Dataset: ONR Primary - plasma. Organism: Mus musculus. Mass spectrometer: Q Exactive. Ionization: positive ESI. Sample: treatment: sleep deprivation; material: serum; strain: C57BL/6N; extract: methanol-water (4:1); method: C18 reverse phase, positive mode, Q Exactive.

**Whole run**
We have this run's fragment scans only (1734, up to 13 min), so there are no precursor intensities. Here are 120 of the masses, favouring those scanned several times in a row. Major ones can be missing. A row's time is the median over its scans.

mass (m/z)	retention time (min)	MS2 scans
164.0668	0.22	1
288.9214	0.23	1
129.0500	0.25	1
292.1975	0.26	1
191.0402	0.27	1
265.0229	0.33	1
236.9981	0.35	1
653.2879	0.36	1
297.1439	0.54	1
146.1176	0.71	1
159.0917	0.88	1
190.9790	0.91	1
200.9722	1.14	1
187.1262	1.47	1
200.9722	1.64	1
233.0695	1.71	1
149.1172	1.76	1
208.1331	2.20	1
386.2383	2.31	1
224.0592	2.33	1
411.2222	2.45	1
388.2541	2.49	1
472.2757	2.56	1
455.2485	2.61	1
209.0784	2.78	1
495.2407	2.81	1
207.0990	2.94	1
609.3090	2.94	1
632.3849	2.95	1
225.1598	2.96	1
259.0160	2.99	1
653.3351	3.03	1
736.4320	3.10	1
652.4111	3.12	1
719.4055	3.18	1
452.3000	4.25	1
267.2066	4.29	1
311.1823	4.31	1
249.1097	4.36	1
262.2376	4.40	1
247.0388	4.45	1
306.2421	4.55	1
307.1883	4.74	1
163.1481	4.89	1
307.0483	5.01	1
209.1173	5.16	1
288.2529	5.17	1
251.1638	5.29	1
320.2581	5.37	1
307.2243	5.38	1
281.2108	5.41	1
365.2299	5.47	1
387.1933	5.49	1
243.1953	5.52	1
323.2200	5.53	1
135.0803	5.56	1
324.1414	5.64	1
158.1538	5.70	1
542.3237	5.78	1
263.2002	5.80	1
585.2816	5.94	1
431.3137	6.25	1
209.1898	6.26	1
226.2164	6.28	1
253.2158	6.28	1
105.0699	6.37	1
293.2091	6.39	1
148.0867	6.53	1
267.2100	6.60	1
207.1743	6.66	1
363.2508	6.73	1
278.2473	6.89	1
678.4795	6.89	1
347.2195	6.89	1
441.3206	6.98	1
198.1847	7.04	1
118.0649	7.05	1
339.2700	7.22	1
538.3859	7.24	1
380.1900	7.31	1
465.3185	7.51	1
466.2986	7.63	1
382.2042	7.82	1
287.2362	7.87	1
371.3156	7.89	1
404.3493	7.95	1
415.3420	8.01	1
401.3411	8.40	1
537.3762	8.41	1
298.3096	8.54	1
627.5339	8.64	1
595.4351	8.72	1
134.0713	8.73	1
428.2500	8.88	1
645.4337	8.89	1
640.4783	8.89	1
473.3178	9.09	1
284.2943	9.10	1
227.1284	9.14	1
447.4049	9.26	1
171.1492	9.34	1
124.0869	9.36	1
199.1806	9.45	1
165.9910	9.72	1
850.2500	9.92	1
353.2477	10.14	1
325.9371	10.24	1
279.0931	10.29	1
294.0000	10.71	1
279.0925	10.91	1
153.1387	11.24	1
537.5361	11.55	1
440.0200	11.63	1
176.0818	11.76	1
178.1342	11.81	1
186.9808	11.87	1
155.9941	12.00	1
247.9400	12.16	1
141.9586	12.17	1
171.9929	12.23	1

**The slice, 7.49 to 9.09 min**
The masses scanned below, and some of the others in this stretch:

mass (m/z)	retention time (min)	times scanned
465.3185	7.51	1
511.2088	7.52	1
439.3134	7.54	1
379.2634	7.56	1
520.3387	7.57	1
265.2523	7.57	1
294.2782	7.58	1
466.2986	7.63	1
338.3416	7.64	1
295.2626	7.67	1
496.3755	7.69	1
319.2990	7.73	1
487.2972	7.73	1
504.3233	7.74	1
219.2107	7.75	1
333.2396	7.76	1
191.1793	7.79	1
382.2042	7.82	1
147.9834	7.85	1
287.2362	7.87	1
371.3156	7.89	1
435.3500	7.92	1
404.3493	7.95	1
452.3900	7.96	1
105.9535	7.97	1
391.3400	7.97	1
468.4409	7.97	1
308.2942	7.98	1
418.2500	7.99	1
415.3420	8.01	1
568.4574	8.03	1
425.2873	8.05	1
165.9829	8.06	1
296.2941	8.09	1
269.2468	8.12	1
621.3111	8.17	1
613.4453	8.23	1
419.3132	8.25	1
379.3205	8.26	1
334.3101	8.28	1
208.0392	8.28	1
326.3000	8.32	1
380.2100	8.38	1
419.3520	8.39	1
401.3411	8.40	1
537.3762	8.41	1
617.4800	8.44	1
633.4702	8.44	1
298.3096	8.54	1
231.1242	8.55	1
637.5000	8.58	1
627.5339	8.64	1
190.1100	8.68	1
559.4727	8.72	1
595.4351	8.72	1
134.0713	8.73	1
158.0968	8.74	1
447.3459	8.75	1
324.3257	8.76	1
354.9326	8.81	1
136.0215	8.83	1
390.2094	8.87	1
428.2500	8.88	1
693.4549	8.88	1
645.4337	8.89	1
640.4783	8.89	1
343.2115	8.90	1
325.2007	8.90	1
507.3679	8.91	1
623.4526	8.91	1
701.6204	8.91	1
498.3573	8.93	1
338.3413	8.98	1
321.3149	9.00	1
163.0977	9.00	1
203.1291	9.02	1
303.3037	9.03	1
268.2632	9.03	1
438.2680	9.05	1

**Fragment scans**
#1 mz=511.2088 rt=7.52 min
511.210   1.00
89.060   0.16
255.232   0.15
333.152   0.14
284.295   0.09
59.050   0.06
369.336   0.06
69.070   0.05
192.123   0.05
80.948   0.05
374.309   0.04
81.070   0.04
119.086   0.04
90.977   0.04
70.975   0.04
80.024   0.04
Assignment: Small ions: 119.086 C9H11+, 89.060 C4H9O2+, 81.070 C6H9+, 69.070 C5H9+, 59.050 C3H7O+. Possible markers: 89.060 (polyethylene glycol unit).

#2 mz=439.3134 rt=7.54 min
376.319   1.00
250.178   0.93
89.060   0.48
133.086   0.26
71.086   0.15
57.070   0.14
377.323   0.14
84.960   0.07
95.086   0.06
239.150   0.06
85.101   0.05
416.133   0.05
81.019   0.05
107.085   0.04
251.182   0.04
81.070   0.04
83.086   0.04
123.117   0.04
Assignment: Small ions: 133.086 C6H13O3+, 95.086 C7H11+, 89.060 C4H9O2+, 71.086 C5H11+, 57.070 C4H9+. Possible markers: 133.086 (polyethylene glycol unit), 89.060 (polyethylene glycol unit).

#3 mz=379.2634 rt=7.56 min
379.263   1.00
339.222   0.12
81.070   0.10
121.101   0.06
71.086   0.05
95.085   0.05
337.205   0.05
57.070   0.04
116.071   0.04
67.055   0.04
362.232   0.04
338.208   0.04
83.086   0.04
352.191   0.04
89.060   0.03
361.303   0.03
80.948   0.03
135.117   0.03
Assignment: Small ions: 135.117 C10H15+, 121.101 C9H13+, 116.071 C5H10NO2+, 95.085 C7H11+, 89.060 C4H9O2+, 83.086 C6H11+, 81.070 C6H9+, 71.086 C5H11+, 67.055 C5H7+, 57.070 C4H9+. Possible markers: 89.060 (polyethylene glycol unit).

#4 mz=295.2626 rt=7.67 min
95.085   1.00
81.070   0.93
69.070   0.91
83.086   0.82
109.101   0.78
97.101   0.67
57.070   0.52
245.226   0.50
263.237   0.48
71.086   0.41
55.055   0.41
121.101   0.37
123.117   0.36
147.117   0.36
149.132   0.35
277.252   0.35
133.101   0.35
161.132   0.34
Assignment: Tentatively the lipid FA 18:1;O methyl ester (C19H36O3, [M+H-H2O]+).
Annotated peaks:
277.252 C19H33O+ (H2O lost)
263.237 C18H31O+ (CH4O lost)
245.226 C18H29+
161.132 C12H17+
149.132 C11H17+
147.117 C11H15+
133.101 C10H13+
123.117 C9H15+
121.101 C9H13+
109.101 C8H13+
97.101 C7H13+
95.085 C7H11+
83.086 C6H11+
81.070 C6H9+
71.086 C5H11+
69.070 C5H9+
57.070 C4H9+
55.055 C4H7+

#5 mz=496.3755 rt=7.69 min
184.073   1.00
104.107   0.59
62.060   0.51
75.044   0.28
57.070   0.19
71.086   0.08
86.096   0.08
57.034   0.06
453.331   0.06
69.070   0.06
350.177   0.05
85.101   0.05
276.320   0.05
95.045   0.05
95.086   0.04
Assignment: Tentatively the lipid LPC O-17:0 (C25H54NO6P, [M+H]+).
Annotated peaks:
184.073 C5H15NO4P+
104.107 C5H14NO+
95.086 C7H11+
86.096 C5H12N+
85.101 C6H13+
75.044 C3H7O2+
71.086 C5H11+
69.070 C5H9+
62.060 C2H8NO+
57.070 C4H9+
57.034 C3H5O+

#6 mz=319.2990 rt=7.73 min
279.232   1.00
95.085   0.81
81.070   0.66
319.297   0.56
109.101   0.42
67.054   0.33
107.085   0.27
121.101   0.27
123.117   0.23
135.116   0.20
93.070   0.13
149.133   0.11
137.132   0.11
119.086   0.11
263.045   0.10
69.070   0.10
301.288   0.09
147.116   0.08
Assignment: Small ions: 149.133 C11H17+, 147.116 C11H15+, 137.132 C10H17+, 135.116 C10H15+, 123.117 C9H15+, 121.101 C9H13+, 119.086 C9H11+, 109.101 C8H13+, 107.085 C8H11+, 95.085 C7H11+, 93.070 C7H9+, 81.070 C6H9+, 69.070 C5H9+, 67.054 C5H7+.

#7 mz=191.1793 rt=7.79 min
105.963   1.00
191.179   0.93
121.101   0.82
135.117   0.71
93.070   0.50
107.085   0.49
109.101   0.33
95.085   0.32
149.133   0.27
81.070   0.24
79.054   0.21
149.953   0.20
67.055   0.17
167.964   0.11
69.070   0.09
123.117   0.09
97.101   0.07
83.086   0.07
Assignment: The ion is C14H23+.
Annotated peaks:
191.179 C14H23+ (precursor)
149.133 C11H17+ (C3H6 lost)
135.117 C10H15+ (C4H8 lost)
123.117 C9H15+ (C5H8 lost)
121.101 C9H13+ (C5H10 lost)
109.101 C8H13+ (C6H10 lost)
107.085 C8H11+ (C6H12 lost)
97.101 C7H13+ (C7H10 lost)
95.085 C7H11+ (C7H12 lost)
93.070 C7H9+ (C7H14 lost)
83.086 C6H11+
81.070 C6H9+
79.054 C6H7+
69.070 C5H9+
67.055 C5H7+

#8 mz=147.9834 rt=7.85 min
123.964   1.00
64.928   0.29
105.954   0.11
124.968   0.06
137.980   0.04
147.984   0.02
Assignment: Reads as inorganic or metal-containing ion.

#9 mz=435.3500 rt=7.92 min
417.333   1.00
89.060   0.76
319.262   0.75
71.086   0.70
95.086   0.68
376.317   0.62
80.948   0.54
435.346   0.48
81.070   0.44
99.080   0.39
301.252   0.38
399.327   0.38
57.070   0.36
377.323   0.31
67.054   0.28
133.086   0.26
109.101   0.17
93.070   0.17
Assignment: Small ions: 133.086 C6H13O3+, 109.101 C8H13+, 99.080 C6H11O+, 95.086 C7H11+, 93.070 C7H9+, 89.060 C4H9O2+, 81.070 C6H9+, 71.086 C5H11+, 67.054 C5H7+, 57.070 C4H9+. Possible markers: 133.086 (polyethylene glycol unit), 89.060 (polyethylene glycol unit).

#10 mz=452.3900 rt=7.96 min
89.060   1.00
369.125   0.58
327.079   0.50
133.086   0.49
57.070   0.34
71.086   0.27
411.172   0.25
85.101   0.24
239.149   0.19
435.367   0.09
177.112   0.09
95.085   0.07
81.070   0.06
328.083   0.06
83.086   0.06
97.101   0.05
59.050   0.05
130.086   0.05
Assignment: Small ions: 133.086 C6H13O3+, 97.101 C7H13+, 95.085 C7H11+, 89.060 C4H9O2+, 85.101 C6H13+, 83.086 C6H11+, 81.070 C6H9+, 71.086 C5H11+, 57.070 C4H9+. Possible markers: 133.086 (polyethylene glycol unit), 89.060 (polyethylene glycol unit).

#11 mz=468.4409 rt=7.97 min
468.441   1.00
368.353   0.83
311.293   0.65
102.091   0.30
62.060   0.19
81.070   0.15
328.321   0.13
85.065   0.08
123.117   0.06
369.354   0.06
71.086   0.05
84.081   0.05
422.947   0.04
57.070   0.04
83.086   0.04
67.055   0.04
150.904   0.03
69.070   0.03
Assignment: Likely CCCCCCCCCCCCCCCCCC(=O)OCCN1C(C)(C)CC(O)CC1(C)C or a close isomer (C29H57NO3, [M+H]+). Class: Fatty Acyls.
Annotated peaks:
468.441 C29H58NO3+ (precursor)
368.353 C23H46NO2+
328.321 C20H42NO2+
123.117 C9H15+
102.091 C5H12NO+
85.065 C5H9O+
84.081 C5H10N+
83.086 C6H11+
81.070 C6H9+
71.086 C5H11+
69.070 C5H9+
67.055 C5H7+
62.060 C2H8NO+
57.070 C4H9+

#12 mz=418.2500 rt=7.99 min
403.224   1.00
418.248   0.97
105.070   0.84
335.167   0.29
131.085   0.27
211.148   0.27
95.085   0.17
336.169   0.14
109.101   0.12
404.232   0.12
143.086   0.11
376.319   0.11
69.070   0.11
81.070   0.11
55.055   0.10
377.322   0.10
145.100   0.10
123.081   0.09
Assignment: Small ions: 145.100 C11H13+, 143.086 C11H11+, 131.085 C10H11+, 123.081 C8H11O+, 109.101 C8H13+, 105.070 C8H9+, 95.085 C7H11+, 81.070 C6H9+, 69.070 C5H9+, 55.055 C4H7+.

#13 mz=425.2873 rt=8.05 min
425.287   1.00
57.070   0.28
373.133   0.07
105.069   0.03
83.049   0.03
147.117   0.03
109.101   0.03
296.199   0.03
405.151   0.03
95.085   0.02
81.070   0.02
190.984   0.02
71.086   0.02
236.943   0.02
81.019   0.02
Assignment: [M+Na]+ of C22H42O6, probably Triethylene glycol bis(2-ethylhexanoate), CCCCC(CC)C(=O)OCCOCCOCCOC(=O)C(CC)CCCC. Another ion of the same compound would help confirm this.
Annotated peaks:
425.287 C22H42NaO6+ (precursor)
147.117 C11H15+
109.101 C8H13+
105.069 C8H9+
95.085 C7H11+
83.049 C5H7O+
81.070 C6H9+
71.086 C5H11+
57.070 C4H9+ (*CCCC)

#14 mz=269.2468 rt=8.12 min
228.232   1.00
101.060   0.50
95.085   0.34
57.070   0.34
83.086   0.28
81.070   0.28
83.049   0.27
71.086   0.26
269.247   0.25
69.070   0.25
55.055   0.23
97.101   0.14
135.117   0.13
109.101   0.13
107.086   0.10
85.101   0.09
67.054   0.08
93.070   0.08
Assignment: The ion is C17H33O2+.
Annotated peaks:
269.247 C17H33O2+ (precursor)
135.117 C10H15+
109.101 C8H13+
107.086 C8H11+
101.060 C5H9O2+
97.101 C7H13+
95.085 C7H11+
93.070 C7H9+
85.101 C6H13+
83.086 C6H11+
83.049 C5H7O+
81.070 C6H9+
71.086 C5H11+
69.070 C5H9+
67.054 C5H7+
57.070 C4H9+
55.055 C4H7+

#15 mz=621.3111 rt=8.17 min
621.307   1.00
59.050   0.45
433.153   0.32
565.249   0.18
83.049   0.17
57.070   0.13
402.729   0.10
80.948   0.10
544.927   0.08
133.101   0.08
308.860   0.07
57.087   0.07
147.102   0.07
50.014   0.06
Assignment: Neutral losses: C4H8 to 565.249. Formula candidates: C29H49O14+ 0.74. If right, neutral C29H48O14, [M+H]+. If C29H49O14+: assigned product ions: 565.249 C25H41O14+, 433.153 C15H29O14+, 147.102 C7H15O3+, 133.101 C10H13+, 83.049 C5H7O+, 59.050 C3H7O+, 57.070 C4H9+.

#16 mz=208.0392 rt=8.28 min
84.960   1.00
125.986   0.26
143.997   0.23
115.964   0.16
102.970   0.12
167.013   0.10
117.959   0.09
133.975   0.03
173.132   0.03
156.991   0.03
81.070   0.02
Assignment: Likely calcium adduct ion: CaC7H10N3O2+.

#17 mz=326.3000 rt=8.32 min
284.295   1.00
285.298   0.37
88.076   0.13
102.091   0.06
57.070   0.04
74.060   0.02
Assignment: Small ions: 102.091 C5H12NO+, 88.076 C4H10NO+.

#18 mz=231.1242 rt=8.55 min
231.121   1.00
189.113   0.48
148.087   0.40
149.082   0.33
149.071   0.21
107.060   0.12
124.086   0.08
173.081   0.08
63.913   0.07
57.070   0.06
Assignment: Neutral losses: C2H2O to 189.113. Formula candidates: C12H15N4O+ 0.89. If right, neutral C12H14N4O, [M+H]+. If C12H15N4O+: fragment formulas: 189.113 C10H13N4+, 149.082 C7H9N4+, 149.071 C8H9N2O+, 148.087 C8H10N3+, 124.086 C6H10N3+, 107.060 C6H7N2+, 57.070 C4H9+.

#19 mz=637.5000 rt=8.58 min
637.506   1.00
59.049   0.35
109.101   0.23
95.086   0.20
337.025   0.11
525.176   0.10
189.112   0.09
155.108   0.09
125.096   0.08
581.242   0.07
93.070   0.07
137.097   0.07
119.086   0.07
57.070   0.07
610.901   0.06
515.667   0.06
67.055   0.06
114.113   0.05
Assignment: Small ions: 137.097 C9H13O+, 125.096 C8H13O+, 119.086 C9H11+, 109.101 C8H13+, 95.086 C7H11+, 93.070 C7H9+, 67.055 C5H7+, 59.049 C3H7O+, 57.070 C4H9+. Formula candidates: C36H70NaO7+ 0.13.

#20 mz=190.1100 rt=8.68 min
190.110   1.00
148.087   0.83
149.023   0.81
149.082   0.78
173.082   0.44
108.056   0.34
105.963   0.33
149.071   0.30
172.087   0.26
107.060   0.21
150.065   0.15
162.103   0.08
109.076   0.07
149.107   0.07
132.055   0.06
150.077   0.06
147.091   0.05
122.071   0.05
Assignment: Small ions: 162.103 C9H12N3+, 150.077 C6H8N5+, 149.107 C9H13N2+, 149.082 C7H9N4+, 148.087 C8H10N3+, 147.091 C9H11N2+, 132.055 C7H6N3+, 122.071 C6H8N3+, 109.076 C6H9N2+, 108.056 C5H6N3+, 107.060 C6H7N2+.

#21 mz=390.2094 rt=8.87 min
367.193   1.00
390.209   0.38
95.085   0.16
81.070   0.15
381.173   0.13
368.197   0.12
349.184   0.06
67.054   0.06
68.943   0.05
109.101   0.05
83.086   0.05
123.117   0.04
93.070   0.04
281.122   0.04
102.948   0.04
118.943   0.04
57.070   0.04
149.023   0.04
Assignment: Small ions: 109.101 C8H13+, 95.085 C7H11+, 81.070 C6H9+, 67.054 C5H7+.

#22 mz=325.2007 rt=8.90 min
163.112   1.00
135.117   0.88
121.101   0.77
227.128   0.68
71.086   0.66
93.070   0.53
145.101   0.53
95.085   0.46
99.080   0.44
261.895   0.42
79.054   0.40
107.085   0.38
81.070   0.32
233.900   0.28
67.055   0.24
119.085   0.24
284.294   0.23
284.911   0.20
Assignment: Tentative composition C18H29O5+.
Annotated peaks:
227.128 C12H19O4+ (C6H10O lost)
163.112 C11H15O+
145.101 C11H13+
135.117 C10H15+
121.101 C9H13+
119.085 C9H11+
107.085 C8H11+
99.080 C6H11O+
95.085 C7H11+
93.070 C7H9+
81.070 C6H9+
79.054 C6H7+
71.086 C5H11+
67.055 C5H7+

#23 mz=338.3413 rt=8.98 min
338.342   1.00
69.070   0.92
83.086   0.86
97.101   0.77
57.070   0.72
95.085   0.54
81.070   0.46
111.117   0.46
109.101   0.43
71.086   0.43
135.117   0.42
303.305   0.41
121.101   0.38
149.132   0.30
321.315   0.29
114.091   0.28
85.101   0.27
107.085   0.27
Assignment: C22H43NO, seen as [M+H]+: FA 22:1 amide. (fatty acid amide).
Annotated peaks:
338.342 C22H44NO+ (precursor)
321.315 C22H41O+ (NH3 lost)
303.305 C22H39+ (H2O + NH3 lost)
149.132 C11H17+
135.117 C10H15+
121.101 C9H13+
114.091 C6H12NO+
111.117 C8H15+
109.101 C8H13+
107.085 C8H11+
97.101 C7H13+
95.085 C7H11+
85.101 C6H13+
83.086 C6H11+
81.070 C6H9+
71.086 C5H11+
69.070 C5H9+
57.070 C4H9+

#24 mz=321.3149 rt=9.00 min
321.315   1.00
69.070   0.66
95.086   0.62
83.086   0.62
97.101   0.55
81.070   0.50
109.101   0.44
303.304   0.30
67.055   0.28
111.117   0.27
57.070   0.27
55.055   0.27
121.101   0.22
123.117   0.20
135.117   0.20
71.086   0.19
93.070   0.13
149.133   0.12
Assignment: Appears at about the same time as scan 23, and together they fit one molecule, C22H43NO, as [M+H]+ there and [M+H-NH3]+ here. So this ion is probably C22H41O+.
Annotated peaks:
321.315 C22H41O+ (precursor)
303.304 C22H39+ (H2O lost)
149.133 C11H17+
135.117 C10H15+
123.117 C9H15+
121.101 C9H13+
111.117 C8H15+
109.101 C8H13+
97.101 C7H13+
95.086 C7H11+
93.070 C7H9+
83.086 C6H11+
81.070 C6H9+
71.086 C5H11+
69.070 C5H9+
67.055 C5H7+
57.070 C4H9+
55.055 C4H7+

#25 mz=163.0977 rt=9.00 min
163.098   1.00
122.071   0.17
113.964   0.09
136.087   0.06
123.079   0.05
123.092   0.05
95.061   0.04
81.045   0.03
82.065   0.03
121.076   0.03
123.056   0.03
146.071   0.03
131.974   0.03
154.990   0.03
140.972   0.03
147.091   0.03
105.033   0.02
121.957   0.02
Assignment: The ion is C8H11N4+.
Annotated peaks:
163.098 C8H11N4+ (precursor)
146.071 C8H8N3+ (NH3 lost)
136.087 C7H10N3+ (HCN lost)
123.092 C7H11N2+ (CN2 lost)
123.079 C6H9N3+•
122.071 C6H8N3+ (C2H3N lost)
121.076 C7H9N2+ (CH2N2 lost)
95.061 C5H7N2+ (C3H4N2 lost)
82.065 C5H8N+ (C3H3N3 lost)
81.045 C4H5N2+ (C4H6N2 lost)

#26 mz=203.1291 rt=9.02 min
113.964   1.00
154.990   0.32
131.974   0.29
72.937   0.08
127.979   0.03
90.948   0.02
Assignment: Tentative composition C11H15N4+. Another ion of the same compound would help confirm this. Some main peaks are unassigned, so the spectrum may be mixed.

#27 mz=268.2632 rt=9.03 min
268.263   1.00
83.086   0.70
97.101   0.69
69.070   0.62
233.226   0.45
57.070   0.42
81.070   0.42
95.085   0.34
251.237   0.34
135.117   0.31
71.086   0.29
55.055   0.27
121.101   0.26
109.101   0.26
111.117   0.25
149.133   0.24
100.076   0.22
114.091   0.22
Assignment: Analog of FA 18:1 amide; mass difference -14.0157, -CH2. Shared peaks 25, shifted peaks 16. Formula C17H33NO, [M+H]+. Reads as one CH2 fewer (demethylated form or lower homolog).
Annotated peaks:
268.263 C17H34NO+ (precursor)
251.237 C17H31O+ (NH3 lost)
233.226 C17H29+ (H2O + NH3 lost)
135.117 C10H15+
121.101 C9H13+
114.091 C6H12NO+
111.117 C8H15+
109.101 C8H13+
100.076 C5H10NO+
97.101 C7H13+
95.085 C7H11+
83.086 C6H11+
81.070 C6H9+
71.086 C5H11+
69.070 C5H9+
57.070 C4H9+
55.055 C4H7+

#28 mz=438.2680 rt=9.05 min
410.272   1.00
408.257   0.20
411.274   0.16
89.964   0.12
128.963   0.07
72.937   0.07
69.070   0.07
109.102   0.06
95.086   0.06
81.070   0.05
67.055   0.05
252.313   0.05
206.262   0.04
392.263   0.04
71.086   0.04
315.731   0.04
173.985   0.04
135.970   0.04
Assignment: Neutral losses: CH2O to 408.257. Formula candidates: C24H40NO4S+ 0.75. If right, neutral C24H39NO4S, [M+H]+. If C24H40NO4S+: peaks explained: 410.272 C23H40NO3S+, 408.257 C23H38NO3S+, 392.263 C23H38NO2S+, 128.963 C4HO3S+, 109.102 C8H13+, 95.086 C7H11+, 89.964 CNO2S+, 81.070 C6H9+, 69.070 C5H9+, 67.055 C5H7+.

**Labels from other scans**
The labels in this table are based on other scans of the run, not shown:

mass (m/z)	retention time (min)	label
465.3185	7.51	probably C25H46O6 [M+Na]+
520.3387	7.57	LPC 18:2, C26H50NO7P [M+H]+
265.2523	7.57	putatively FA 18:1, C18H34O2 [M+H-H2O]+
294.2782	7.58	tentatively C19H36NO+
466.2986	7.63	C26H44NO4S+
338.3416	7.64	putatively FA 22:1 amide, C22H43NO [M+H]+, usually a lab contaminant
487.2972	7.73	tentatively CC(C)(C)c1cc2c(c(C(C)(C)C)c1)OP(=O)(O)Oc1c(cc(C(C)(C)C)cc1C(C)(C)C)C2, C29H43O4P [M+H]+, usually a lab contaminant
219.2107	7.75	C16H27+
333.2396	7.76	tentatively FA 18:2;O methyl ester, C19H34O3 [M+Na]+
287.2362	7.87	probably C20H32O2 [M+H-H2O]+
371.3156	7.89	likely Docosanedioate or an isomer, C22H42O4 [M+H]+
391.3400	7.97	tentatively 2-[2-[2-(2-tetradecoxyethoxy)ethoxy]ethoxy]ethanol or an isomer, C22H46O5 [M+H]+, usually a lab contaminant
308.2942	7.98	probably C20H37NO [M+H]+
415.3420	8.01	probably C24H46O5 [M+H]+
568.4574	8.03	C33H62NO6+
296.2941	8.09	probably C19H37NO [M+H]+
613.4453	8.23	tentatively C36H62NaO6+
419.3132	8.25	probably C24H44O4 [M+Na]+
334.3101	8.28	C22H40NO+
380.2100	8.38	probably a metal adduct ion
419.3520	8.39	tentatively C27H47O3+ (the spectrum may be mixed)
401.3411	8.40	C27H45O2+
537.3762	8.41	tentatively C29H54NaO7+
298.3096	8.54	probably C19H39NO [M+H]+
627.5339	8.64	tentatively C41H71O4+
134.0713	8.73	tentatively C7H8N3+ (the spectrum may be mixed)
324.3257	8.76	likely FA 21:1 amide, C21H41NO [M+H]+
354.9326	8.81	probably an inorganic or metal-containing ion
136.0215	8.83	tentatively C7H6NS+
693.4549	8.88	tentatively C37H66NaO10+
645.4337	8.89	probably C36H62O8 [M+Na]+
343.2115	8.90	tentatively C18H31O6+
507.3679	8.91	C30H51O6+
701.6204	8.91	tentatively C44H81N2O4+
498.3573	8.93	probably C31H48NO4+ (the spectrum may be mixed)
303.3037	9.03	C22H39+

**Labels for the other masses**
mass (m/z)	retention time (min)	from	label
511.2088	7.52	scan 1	unknown
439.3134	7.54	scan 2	unknown
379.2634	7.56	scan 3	unknown
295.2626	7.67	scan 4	tentatively FA 18:1;O methyl ester, C19H36O3 [M+H-H2O]+
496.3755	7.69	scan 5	tentatively LPC O-17:0, C25H54NO6P [M+H]+
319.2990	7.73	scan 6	unknown
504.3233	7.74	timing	probably [M+NH4]+ of the molecule that gives 487.2972 (C29H43O4P), usually a lab contaminant
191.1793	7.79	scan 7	C14H23+
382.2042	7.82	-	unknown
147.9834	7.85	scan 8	probably an inorganic or metal-containing ion
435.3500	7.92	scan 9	unknown
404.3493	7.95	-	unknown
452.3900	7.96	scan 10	unknown
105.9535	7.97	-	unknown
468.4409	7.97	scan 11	likely CCCCCCCCCCCCCCCCCC(=O)OCCN1C(C)(C)CC(O)CC1(C)C or an isomer, C29H57NO3 [M+H]+, usually a lab contaminant
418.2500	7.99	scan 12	unknown
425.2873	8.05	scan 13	likely Triethylene glycol bis(2-ethylhexanoate), C22H42O6 [M+Na]+, usually a lab contaminant
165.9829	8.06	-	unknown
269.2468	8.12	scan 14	C17H33O2+
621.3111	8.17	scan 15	unknown
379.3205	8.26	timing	probably [M+H-H2O]+ of the molecule that gives 419.3132 (C24H44O4)
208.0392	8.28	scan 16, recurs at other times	probably a calcium adduct ion (perhaps background, or a peak's tail)
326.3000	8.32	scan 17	unknown
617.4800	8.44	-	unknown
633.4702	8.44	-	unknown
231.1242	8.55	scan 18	unknown
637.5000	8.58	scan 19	unknown
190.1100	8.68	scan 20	unknown
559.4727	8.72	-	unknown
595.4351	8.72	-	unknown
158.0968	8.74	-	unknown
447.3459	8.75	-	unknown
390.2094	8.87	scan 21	unknown
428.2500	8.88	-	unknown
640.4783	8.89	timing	probably [M+NH4]+ of the molecule that gives 645.4337 (C36H62O8)
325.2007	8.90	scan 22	tentatively C18H29O5+
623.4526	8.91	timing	probably [M+H]+ of the molecule that gives 645.4337 (C36H62O8)
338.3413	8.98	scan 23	putatively FA 22:1 amide, C22H43NO [M+H]+, usually a lab contaminant
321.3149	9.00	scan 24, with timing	probably [M+H-NH3]+ of the molecule that gives 338.3413 (putatively FA 22:1 amide), usually a lab contaminant
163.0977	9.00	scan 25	C8H11N4+
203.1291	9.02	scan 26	tentatively C11H15N4+ (the spectrum may be mixed)
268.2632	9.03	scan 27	probably C17H33NO [M+H]+
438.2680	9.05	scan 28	unknown

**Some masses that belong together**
- At 7.73 min, 2 masses probably come from one molecule, tentatively CC(C)(C)c1cc2c(c(C(C)(C)C)c1)OP(=O)(O)Oc1c(cc(C(C)(C)C)cc1C(C)(C)C)C2 (C29H43O4P), usually a lab contaminant: 487.2972 [M+H]+ and 504.3233 [M+NH4]+.
- At 8.25 min, 2 masses probably come from one molecule, C24H44O4: 419.3132 [M+Na]+ and 379.3205 [M+H-H2O]+.
- At 8.89 min, 3 masses probably come from one molecule, C36H62O8: 645.4337 [M+Na]+, 623.4526 [M+H]+ and 640.4783 [M+NH4]+.
- At 8.98 min, 2 masses probably come from one molecule, putatively FA 22:1 amide (C22H43NO), usually a lab contaminant: 338.3413 [M+H]+ and 321.3149 [M+H-NH3]+.